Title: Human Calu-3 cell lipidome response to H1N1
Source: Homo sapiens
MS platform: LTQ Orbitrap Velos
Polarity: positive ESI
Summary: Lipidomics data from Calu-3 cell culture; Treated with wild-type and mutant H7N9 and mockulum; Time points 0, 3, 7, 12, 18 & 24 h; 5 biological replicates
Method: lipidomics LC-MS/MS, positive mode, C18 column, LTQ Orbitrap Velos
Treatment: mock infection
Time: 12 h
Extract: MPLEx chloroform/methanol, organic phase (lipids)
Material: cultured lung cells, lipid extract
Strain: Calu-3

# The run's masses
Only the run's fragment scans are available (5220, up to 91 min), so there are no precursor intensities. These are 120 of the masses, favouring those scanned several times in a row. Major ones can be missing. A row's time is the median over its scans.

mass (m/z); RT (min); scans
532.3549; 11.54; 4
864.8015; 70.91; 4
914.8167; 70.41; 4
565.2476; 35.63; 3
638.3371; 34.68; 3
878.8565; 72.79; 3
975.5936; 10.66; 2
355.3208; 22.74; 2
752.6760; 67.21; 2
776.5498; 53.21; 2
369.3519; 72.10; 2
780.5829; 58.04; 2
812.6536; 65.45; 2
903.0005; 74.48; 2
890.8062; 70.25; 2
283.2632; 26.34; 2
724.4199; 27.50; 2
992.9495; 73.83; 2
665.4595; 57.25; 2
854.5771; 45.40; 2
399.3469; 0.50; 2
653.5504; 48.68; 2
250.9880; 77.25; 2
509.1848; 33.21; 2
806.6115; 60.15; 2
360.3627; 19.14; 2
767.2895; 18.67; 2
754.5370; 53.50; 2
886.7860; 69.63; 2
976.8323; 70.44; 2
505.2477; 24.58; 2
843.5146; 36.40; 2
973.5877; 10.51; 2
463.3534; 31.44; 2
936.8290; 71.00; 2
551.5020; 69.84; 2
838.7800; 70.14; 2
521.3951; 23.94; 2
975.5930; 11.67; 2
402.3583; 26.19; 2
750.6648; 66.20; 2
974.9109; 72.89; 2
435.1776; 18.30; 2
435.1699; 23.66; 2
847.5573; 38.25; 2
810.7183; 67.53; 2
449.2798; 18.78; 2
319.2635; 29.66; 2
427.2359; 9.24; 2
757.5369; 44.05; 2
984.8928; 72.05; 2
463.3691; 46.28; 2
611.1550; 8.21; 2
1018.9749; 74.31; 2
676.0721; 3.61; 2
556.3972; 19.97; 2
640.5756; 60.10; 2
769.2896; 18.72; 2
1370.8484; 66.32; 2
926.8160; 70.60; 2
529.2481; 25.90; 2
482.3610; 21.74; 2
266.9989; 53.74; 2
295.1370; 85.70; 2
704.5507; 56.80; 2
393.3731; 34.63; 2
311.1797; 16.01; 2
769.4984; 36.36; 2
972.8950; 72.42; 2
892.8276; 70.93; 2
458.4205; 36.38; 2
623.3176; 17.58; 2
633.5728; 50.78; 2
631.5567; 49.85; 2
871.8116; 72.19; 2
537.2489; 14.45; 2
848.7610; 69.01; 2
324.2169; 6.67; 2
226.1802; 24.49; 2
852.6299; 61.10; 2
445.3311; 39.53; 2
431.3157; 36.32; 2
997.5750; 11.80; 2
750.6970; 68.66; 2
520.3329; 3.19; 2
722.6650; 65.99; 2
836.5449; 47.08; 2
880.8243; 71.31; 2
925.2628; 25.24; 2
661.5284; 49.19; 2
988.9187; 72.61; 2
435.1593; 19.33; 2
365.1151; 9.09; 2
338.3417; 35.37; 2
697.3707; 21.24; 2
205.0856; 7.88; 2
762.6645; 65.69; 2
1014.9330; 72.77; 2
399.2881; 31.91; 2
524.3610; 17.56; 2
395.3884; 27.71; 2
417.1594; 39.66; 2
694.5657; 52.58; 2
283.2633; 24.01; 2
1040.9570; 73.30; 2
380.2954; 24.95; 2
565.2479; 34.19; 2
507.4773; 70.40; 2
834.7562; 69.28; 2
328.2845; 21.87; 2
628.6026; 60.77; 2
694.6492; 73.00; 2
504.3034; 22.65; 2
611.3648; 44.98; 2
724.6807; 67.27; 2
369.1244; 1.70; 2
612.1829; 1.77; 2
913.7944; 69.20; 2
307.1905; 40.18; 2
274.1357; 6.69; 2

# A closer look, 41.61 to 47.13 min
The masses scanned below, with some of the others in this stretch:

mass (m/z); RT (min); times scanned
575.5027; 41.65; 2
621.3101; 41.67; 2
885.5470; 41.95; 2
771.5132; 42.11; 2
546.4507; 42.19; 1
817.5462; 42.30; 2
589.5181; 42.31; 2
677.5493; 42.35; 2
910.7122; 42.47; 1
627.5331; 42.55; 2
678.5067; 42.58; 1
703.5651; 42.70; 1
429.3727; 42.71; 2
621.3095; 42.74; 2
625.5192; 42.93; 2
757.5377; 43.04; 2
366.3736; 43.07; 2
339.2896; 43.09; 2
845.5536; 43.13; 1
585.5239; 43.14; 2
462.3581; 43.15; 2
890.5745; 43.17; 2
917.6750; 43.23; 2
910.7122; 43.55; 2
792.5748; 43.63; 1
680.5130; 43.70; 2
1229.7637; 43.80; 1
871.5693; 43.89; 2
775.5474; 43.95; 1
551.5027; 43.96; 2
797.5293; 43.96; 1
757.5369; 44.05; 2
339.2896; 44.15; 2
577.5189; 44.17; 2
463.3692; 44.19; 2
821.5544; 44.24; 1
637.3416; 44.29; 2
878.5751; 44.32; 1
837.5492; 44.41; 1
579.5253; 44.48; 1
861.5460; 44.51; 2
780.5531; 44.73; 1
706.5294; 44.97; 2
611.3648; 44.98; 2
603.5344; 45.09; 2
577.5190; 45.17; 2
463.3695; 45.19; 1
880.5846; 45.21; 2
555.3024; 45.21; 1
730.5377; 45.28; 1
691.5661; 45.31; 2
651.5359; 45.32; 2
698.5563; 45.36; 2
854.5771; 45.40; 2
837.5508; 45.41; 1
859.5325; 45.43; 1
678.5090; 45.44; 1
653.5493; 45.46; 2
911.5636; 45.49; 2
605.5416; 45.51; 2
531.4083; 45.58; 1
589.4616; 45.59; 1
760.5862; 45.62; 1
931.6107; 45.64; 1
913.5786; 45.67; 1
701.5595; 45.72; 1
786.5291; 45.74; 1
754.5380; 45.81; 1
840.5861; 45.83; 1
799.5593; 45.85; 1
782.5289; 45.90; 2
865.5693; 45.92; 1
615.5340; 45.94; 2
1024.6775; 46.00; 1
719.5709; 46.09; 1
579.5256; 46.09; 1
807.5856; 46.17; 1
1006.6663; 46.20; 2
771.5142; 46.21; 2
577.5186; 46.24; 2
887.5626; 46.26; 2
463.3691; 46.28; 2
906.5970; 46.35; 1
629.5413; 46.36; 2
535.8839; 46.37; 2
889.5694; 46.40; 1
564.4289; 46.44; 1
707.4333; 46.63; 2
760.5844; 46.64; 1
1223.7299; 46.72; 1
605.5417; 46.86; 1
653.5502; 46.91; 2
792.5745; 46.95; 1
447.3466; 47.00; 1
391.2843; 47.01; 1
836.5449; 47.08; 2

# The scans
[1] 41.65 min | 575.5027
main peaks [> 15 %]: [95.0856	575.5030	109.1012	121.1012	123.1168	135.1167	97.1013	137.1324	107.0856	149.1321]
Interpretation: Ion C37H67O4+, likely [M+H-H2O]+ of C37H68O5; structure open. Estimated probability 0.94.
Annotated peaks:
  575.5030 C37H67O4+ (precursor)
  149.1321 C11H17+
  137.1324 C10H17+
  135.1167 C10H15+
  123.1168 C9H15+
  121.1012 C9H13+
  109.1012 C8H13+
  107.0856 C8H11+
  97.1013 C7H13+
  95.0856 C7H11+

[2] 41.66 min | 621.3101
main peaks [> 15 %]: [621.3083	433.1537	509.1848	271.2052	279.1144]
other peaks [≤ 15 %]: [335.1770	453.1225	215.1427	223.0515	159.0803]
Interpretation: Ion C33H51O7P2+, likely [M+H]+ of C33H50O7P2; structure open. Estimated probability 0.96. Class: Benzene and substituted derivatives.
Annotated peaks:
  621.3083 C33H51O7P2+ (precursor)
  509.1848 C25H35O7P2+
  453.1225 C21H27O7P2+
  433.1537 C19H31O7P2+
  335.1770 C19H28O3P+
  279.1144 C15H20O3P+
  271.2052 C19H27O+
  223.0515 C11H12O3P+
  215.1427 C15H19O+
  159.0803 C11H11O+

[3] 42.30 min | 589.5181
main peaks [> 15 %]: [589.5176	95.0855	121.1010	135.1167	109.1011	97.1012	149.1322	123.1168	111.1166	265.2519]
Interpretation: Ion C38H69O4+, likely [M+H-H2O]+ of C38H70O5; structure open. Estimated probability 0.94. Class: Glycerolipids.
Annotated peaks:
  589.5176 C38H69O4+ (precursor)
  265.2519 C18H33O+
  149.1322 C11H17+
  135.1167 C10H15+
  123.1168 C9H15+
  121.1010 C9H13+
  111.1166 C8H15+
  109.1011 C8H13+
  97.1012 C7H13+
  95.0855 C7H11+

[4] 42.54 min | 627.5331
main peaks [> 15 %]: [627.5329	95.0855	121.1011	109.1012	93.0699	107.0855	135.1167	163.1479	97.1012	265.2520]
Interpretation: Ion C41H71O4+, likely [M+H-H2O]+ of C41H72O5; structure open. Estimated probability 0.99. Class: Glycerolipids.
Annotated peaks:
  627.5329 C41H71O4+ (precursor)
  265.2520 C18H33O+
  163.1479 C12H19+
  135.1167 C10H15+
  121.1011 C9H13+
  109.1012 C8H13+
  107.0855 C8H11+
  97.1012 C7H13+
  95.0855 C7H11+
  93.0699 C7H9+

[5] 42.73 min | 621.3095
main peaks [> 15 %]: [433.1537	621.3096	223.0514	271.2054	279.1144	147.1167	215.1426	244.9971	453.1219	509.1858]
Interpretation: Ion C33H51O7P2+, likely [M+H]+ of C33H50O7P2; structure open. Estimated probability 0.94.
Annotated peaks:
  621.3096 C33H51O7P2+ (precursor)
  509.1858 C25H35O7P2+
  453.1219 C21H27O7P2+
  433.1537 C19H31O7P2+
  279.1144 C15H20O3P+
  271.2054 C19H27O+
  244.9971 C5H11O7P2+
  223.0514 C11H12O3P+
  215.1426 C15H19O+
  147.1167 C11H15+

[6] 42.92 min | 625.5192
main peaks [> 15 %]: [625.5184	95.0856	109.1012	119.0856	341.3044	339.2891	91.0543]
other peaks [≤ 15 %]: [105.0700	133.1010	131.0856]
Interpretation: Best ion formula, uncertain: C41H69O4+.
Annotated peaks:
  625.5184 C41H69O4+ (precursor)
  341.3044 C21H41O3+
  339.2891 C21H39O3+
  133.1010 C10H13+
  131.0856 C10H11+
  119.0856 C9H11+
  109.1012 C8H13+
  105.0700 C8H9+
  95.0856 C7H11+
  91.0543 C7H7+

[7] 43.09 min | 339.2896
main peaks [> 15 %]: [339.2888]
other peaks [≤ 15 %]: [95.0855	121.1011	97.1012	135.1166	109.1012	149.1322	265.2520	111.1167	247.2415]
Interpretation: The ion is C21H39O3+. Estimated probability 1.00.
Annotated peaks:
  339.2888 C21H39O3+ (precursor)
  265.2520 C18H33O+ (loss of C3H6O2)
  247.2415 C18H31+ (loss of C3H8O3)
  149.1322 C11H17+
  135.1166 C10H15+
  121.1011 C9H13+
  111.1167 C8H15+
  109.1012 C8H13+
  97.1012 C7H13+
  95.0855 C7H11+

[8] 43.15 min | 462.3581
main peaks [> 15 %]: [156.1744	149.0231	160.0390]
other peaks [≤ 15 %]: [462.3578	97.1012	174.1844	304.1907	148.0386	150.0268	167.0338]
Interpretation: Ion C28H48NO4+, likely [M+H]+ of C28H47NO4; structure open. Estimated probability 0.96.
Annotated peaks:
  462.3578 C28H48NO4+ (precursor)
  304.1907 C18H26NO3+
  174.1844 C10H24NO+
  160.0390 C9H6NO2+
  156.1744 C10H22N+
  149.0231 C8H5O3+
  97.1012 C7H13+

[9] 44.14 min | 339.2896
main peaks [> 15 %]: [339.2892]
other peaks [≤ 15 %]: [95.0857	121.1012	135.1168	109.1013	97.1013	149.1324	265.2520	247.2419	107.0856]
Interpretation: Lipid MG 18:1 (C21H40O4, [M+H-H2O]+), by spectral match.
Annotated peaks:
  339.2892 C21H39O3+ (precursor)
  265.2520 C18H33O+ (loss of C3H6O2)
  247.2419 C18H31+ (loss of C3H8O3)
  149.1324 C11H17+
  135.1168 C10H15+
  121.1012 C9H13+
  109.1013 C8H13+
  107.0856 C8H11+
  97.1013 C7H13+
  95.0857 C7H11+

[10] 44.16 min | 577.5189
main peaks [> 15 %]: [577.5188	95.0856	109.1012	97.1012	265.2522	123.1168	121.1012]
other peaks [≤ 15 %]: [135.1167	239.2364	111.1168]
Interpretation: The ion is C37H69O4+. Estimated probability 1.00.
Annotated peaks:
  577.5188 C37H69O4+ (precursor)
  265.2522 C18H33O+
  239.2364 C16H31O+
  135.1167 C10H15+
  123.1168 C9H15+
  121.1012 C9H13+
  111.1168 C8H15+
  109.1012 C8H13+
  97.1012 C7H13+
  95.0856 C7H11+

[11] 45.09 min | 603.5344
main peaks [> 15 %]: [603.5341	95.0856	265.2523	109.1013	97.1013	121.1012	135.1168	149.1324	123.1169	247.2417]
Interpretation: Ion C39H71O4+, likely [M+H-H2O]+ of C39H72O5; structure open. Estimated probability 0.96.
Annotated peaks:
  603.5341 C39H71O4+ (precursor)
  265.2523 C18H33O+
  247.2417 C18H31+
  149.1324 C11H17+
  135.1168 C10H15+
  123.1169 C9H15+
  121.1012 C9H13+
  109.1013 C8H13+
  97.1013 C7H13+
  95.0856 C7H11+

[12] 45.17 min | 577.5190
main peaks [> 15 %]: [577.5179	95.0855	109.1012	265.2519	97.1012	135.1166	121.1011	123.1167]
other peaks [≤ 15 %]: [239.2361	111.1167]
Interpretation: The ion is C37H69O4+. Estimated probability 1.00.
Annotated peaks:
  577.5179 C37H69O4+ (precursor)
  265.2519 C18H33O+
  239.2361 C16H31O+
  135.1166 C10H15+
  123.1167 C9H15+
  121.1011 C9H13+
  111.1167 C8H15+
  109.1012 C8H13+
  97.1012 C7H13+
  95.0855 C7H11+

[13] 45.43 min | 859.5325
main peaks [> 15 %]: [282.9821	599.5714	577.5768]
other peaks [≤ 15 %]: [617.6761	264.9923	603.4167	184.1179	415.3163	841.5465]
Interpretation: Ion C43H81NaO13P+, likely [M+Na]+ of C43H81O13P; structure open. Estimated probability 0.82. Class: Glycerophospholipids. A better scan would help confirm this.
Annotated peaks:
  599.5714 C39H76NaO2+
  282.9821 C5H9NaO10P+

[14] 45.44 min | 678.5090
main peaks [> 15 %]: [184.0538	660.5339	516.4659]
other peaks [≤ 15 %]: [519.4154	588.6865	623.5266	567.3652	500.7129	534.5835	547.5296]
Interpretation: Best ion formula, uncertain: C36H73NO8P+. A better scan would help confirm this.

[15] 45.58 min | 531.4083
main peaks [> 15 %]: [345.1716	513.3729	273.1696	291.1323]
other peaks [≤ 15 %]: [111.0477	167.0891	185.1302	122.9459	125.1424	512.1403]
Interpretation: Best ion formula, uncertain: C30H59O5S+. A better scan would help confirm this. Much of the strong signal is not assigned to this ion.

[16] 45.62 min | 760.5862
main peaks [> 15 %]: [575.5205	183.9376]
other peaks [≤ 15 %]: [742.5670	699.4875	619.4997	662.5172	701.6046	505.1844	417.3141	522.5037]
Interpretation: Best ion formula, uncertain: C42H83NO8P+. Estimated probability 0.77.
Annotated peaks:
  575.5205 C41H67O+

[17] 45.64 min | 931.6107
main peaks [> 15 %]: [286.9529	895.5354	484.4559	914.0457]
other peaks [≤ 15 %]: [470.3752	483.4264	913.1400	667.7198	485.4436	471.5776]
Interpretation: Best ion formula, uncertain: C49H89NO13P+. What was isolated is the M+1 isotope of that ion.

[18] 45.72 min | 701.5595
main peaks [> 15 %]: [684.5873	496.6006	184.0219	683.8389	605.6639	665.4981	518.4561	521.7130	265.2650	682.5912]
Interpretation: Best ion formula, uncertain: C39H78N2O6P+. A better scan would help confirm this.

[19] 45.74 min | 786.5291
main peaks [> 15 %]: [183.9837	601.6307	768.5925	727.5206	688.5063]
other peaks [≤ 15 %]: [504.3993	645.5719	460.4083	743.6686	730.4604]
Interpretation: Best ion formula, uncertain: C42H77NO10P+.

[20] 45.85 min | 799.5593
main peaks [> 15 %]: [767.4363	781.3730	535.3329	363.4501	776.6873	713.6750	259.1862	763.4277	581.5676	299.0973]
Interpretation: Best ion formula, uncertain: C43H80N2O9P+. This ion alone may not settle the call.

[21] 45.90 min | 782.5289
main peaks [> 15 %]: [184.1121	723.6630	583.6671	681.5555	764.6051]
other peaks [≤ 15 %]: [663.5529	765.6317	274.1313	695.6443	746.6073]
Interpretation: Best ion formula, uncertain: C43H77NO9P+. A better scan would help confirm this.

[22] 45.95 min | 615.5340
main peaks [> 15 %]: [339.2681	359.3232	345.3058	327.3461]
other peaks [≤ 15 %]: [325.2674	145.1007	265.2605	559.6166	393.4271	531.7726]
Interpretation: The ion is C40H71O4+. A better scan would help confirm this. Much of the strong signal is not assigned to this ion.

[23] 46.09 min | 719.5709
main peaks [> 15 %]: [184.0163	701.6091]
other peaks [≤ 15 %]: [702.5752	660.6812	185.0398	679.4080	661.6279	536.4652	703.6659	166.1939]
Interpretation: Ranked ion formulas (unconfirmed): C39H80N2O7P+ 0.21.

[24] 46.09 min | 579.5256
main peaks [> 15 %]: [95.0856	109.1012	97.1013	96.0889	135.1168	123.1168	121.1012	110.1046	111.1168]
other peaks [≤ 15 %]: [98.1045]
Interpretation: Fragments with one fitting formula: 135.1168 C10H15+, 123.1168 C9H15+, 121.1012 C9H13+, 111.1168 C8H15+, 109.1012 C8H13+, 97.1013 C7H13+, 95.0856 C7H11+.

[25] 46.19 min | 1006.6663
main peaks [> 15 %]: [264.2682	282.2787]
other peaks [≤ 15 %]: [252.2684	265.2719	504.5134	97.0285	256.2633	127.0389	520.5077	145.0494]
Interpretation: Ion C52H96NO17+, likely [M+H-H2O]+ of C52H97NO18; structure open. Estimated probability 0.98.
Chance of each structure for C52H97NO18 [M+H-H2O]+:
  0.24 CCCCCCCCCCCCCC=CC(O)C(COC1OC(CO)C(OC2OC(CO)C(OC3OC(CO)C(O)C(O)C3O)C(O)C2O)C(O)C1O)NC(=O)CCCCCCCCCCCCCCC
  0.06 iGb3Cer d18:1/16:0, CCCCCCCCCCCCCC=CC(O)C(COC1OC(CO)C(OC2OC(CO)C(O)C(OC3OC(CO)C(O)C(O)C3O)C2O)C(O)C1O)NC(=O)CCCCCCCCCCCCCCC
  0.04 CCCCCCCCCCCCCC=CC(O)C(COC1OC(COC2OC(COC3OC(CO)C(O)C(O)C3O)C(O)C(O)C2O)C(O)C(O)C1O)NC(=O)CCCCCCCCCCCCCCC
  0.66 something else
Annotated peaks:
  504.5134 C34H66NO+
  282.2787 C18H36NO+
  264.2682 C18H34N+
  252.2684 C17H34N+

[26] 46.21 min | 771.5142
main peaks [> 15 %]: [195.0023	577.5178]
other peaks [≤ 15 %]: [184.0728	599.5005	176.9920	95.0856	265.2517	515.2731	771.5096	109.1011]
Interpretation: Best ion formula, uncertain: C40H77NaO10P+.
Annotated peaks:
  771.5096 C40H77NaO10P+ (precursor)
  195.0023 C3H9NaO6P+

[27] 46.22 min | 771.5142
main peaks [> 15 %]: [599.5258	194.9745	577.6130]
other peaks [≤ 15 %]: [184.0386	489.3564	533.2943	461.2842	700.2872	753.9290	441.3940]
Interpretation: Best ion formula, uncertain: C40H77NaO10P+. A better scan would help confirm this.

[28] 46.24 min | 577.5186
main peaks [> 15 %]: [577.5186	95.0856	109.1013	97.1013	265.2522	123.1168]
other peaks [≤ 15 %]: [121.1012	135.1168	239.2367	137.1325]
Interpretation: The ion is C37H69O4+. Estimated probability 1.00.
Annotated peaks:
  577.5186 C37H69O4+ (precursor)
  265.2522 C18H33O+
  239.2367 C16H31O+
  137.1325 C10H17+
  135.1168 C10H15+
  123.1168 C9H15+
  121.1012 C9H13+
  109.1013 C8H13+
  97.1013 C7H13+
  95.0856 C7H11+

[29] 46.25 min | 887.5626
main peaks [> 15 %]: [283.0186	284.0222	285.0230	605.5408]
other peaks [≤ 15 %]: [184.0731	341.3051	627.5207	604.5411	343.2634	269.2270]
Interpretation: Ion C45H85NaO13P+, likely [M+Na]+ of C45H85O13P; structure open. Estimated probability 0.83. Class: Glycerophospholipids. A better scan would help confirm this.
Annotated peaks:
  343.2634 C23H35O2+
  341.3051 C21H41O3+
  283.0186 C6H13NaO9P+

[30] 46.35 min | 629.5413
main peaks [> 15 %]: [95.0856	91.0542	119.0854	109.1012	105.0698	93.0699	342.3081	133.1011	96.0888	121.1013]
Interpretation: Best ion formula, uncertain: C41H71O4+.

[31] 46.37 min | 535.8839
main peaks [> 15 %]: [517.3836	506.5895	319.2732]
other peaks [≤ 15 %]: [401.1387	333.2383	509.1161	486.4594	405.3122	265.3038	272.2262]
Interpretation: Likely siloxane background ion. A better scan would help confirm this. Estimated probability 0.93.

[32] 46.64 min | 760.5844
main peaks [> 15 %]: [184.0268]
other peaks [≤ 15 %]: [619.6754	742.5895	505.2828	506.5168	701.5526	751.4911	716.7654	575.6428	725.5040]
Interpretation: The ion is C42H83NO8P+. A better scan would help confirm this.

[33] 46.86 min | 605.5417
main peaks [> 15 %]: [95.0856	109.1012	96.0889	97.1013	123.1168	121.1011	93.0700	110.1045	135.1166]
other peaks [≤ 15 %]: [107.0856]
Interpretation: Fragments with one fitting formula: 135.1166 C10H15+, 123.1168 C9H15+, 121.1011 C9H13+, 109.1012 C8H13+, 107.0856 C8H11+, 97.1013 C7H13+, 95.0856 C7H11+, 93.0700 C7H9+.

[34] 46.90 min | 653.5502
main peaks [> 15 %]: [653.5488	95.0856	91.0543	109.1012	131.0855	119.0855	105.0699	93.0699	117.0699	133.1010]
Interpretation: The ion is C43H73O4+. Estimated probability 0.98.
Annotated peaks:
  653.5488 C43H73O4+ (precursor)
  133.1010 C10H13+
  131.0855 C10H11+
  119.0855 C9H11+
  117.0699 C9H9+
  109.1012 C8H13+
  105.0699 C8H9+
  95.0856 C7H11+
  93.0699 C7H9+
  91.0543 C7H7+

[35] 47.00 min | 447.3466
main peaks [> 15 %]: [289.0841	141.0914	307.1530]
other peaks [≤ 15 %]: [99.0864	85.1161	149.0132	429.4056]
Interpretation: Best ion formula, uncertain: C28H47O4+. A better scan would help confirm this. Much of the strong signal is not assigned to this ion.

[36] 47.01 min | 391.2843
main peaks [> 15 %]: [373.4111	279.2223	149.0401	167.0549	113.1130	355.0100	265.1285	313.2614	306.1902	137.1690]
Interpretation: The ion is C24H39O4+. A better scan would help confirm this.

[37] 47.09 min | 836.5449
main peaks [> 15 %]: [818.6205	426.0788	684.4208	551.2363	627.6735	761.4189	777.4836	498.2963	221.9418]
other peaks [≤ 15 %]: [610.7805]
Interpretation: The ion is C46H79NO10P+. A better scan would help confirm this.

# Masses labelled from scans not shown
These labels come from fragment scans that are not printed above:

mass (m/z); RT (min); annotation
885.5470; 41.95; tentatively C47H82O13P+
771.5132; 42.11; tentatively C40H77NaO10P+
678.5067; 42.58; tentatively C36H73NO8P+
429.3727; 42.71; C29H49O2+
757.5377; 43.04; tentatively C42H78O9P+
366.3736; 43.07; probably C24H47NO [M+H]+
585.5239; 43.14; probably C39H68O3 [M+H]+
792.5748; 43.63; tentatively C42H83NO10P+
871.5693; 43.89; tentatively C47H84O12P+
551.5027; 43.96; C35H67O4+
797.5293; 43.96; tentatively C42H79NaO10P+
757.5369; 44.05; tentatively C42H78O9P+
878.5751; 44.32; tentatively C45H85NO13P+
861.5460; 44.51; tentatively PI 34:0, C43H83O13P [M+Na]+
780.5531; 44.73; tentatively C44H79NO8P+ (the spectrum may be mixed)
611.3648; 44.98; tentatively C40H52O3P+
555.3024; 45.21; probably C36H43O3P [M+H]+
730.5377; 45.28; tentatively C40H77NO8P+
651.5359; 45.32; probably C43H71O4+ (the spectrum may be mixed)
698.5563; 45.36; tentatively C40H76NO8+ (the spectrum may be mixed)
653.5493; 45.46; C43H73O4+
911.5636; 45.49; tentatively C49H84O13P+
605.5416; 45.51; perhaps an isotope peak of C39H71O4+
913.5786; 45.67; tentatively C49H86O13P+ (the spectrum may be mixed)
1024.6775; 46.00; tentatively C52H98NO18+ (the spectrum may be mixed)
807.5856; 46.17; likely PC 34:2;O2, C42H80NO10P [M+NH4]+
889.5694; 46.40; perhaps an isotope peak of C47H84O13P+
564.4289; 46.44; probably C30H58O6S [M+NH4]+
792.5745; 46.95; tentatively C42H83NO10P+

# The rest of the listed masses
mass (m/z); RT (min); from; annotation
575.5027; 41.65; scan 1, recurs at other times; probably C37H68O5 [M+H-H2O]+ (perhaps background, or a peak's tail)
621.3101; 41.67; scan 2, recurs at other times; probably C33H50O7P2 [M+H]+ (perhaps background, or a peak's tail)
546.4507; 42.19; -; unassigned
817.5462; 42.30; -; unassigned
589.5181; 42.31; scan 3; probably C38H70O5 [M+H-H2O]+
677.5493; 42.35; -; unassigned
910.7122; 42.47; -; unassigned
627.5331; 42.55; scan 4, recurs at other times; probably C41H72O5 [M+H-H2O]+ (perhaps background, or a peak's tail)
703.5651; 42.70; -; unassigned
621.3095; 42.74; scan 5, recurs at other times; probably C33H50O7P2 [M+H]+ (perhaps background, or a peak's tail)
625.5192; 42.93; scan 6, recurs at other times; tentatively C41H69O4+ (perhaps background, or a peak's tail)
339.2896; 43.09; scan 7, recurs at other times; C21H39O3+ (perhaps background, or a peak's tail)
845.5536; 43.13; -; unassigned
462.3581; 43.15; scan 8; probably C28H47NO4 [M+H]+
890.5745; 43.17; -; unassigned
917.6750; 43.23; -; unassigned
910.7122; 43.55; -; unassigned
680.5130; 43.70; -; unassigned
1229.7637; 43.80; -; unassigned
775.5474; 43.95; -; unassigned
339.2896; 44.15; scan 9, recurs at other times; putatively MG 18:1, C21H40O4 [M+H-H2O]+ (perhaps background, or a peak's tail)
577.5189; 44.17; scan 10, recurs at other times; C37H69O4+ (perhaps background, or a peak's tail)
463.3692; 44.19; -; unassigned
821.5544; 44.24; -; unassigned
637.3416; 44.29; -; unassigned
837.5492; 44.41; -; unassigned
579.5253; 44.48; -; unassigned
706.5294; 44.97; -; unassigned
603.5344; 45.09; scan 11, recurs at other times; probably C39H72O5 [M+H-H2O]+ (perhaps background, or a peak's tail)
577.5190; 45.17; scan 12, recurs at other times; C37H69O4+ (perhaps background, or a peak's tail)
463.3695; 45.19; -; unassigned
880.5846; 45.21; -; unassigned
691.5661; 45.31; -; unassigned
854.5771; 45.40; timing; probably [M+NH4]+ of the molecule that gives 859.5325 (C43H81O13P)
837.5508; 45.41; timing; probably [M+H]+ of the molecule that gives 859.5325 (C43H81O13P)
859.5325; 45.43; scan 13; probably C43H81O13P [M+Na]+
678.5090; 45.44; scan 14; tentatively C36H73NO8P+
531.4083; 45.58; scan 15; tentatively C30H59O5S+ (the spectrum may be mixed)
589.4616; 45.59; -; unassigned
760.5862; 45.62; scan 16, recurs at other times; tentatively C42H83NO8P+ (perhaps background, or a peak's tail)
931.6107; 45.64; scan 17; perhaps an isotope peak of C49H89NO13P+
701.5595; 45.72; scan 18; tentatively C39H78N2O6P+
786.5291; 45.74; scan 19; tentatively C42H77NO10P+
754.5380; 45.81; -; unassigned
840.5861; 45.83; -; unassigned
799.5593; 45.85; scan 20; tentatively C43H80N2O9P+
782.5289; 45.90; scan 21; tentatively C43H77NO9P+
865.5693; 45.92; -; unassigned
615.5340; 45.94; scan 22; probably C40H71O4+ (the spectrum may be mixed)
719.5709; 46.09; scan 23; unassigned
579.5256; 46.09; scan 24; unassigned
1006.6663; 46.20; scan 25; probably C52H97NO18 [M+H-H2O]+
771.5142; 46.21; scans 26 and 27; tentatively C40H77NaO10P+
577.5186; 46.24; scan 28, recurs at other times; C37H69O4+ (perhaps background, or a peak's tail)
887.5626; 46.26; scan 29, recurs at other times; probably C45H85O13P [M+Na]+ (perhaps background, or a peak's tail)
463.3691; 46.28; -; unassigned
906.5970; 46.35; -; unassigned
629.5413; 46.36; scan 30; perhaps an isotope peak of C41H71O4+
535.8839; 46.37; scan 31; probably a siloxane background ion
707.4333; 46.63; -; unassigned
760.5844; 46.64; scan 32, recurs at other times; probably C42H83NO8P+ (perhaps background, or a peak's tail)
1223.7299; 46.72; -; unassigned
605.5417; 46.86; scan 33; unassigned
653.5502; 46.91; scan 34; C43H73O4+
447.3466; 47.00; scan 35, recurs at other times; tentatively C28H47O4+ (the spectrum may be mixed) (perhaps background, or a peak's tail)
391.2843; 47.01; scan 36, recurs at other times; probably C24H39O4+ (perhaps background, or a peak's tail)
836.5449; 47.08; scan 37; probably C46H79NO10P+

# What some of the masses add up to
- At 45.43 min, 3 masses probably come from one molecule, C43H81O13P: 859.5325 [M+Na]+, 837.5508 [M+H]+ and 854.5771 [M+NH4]+.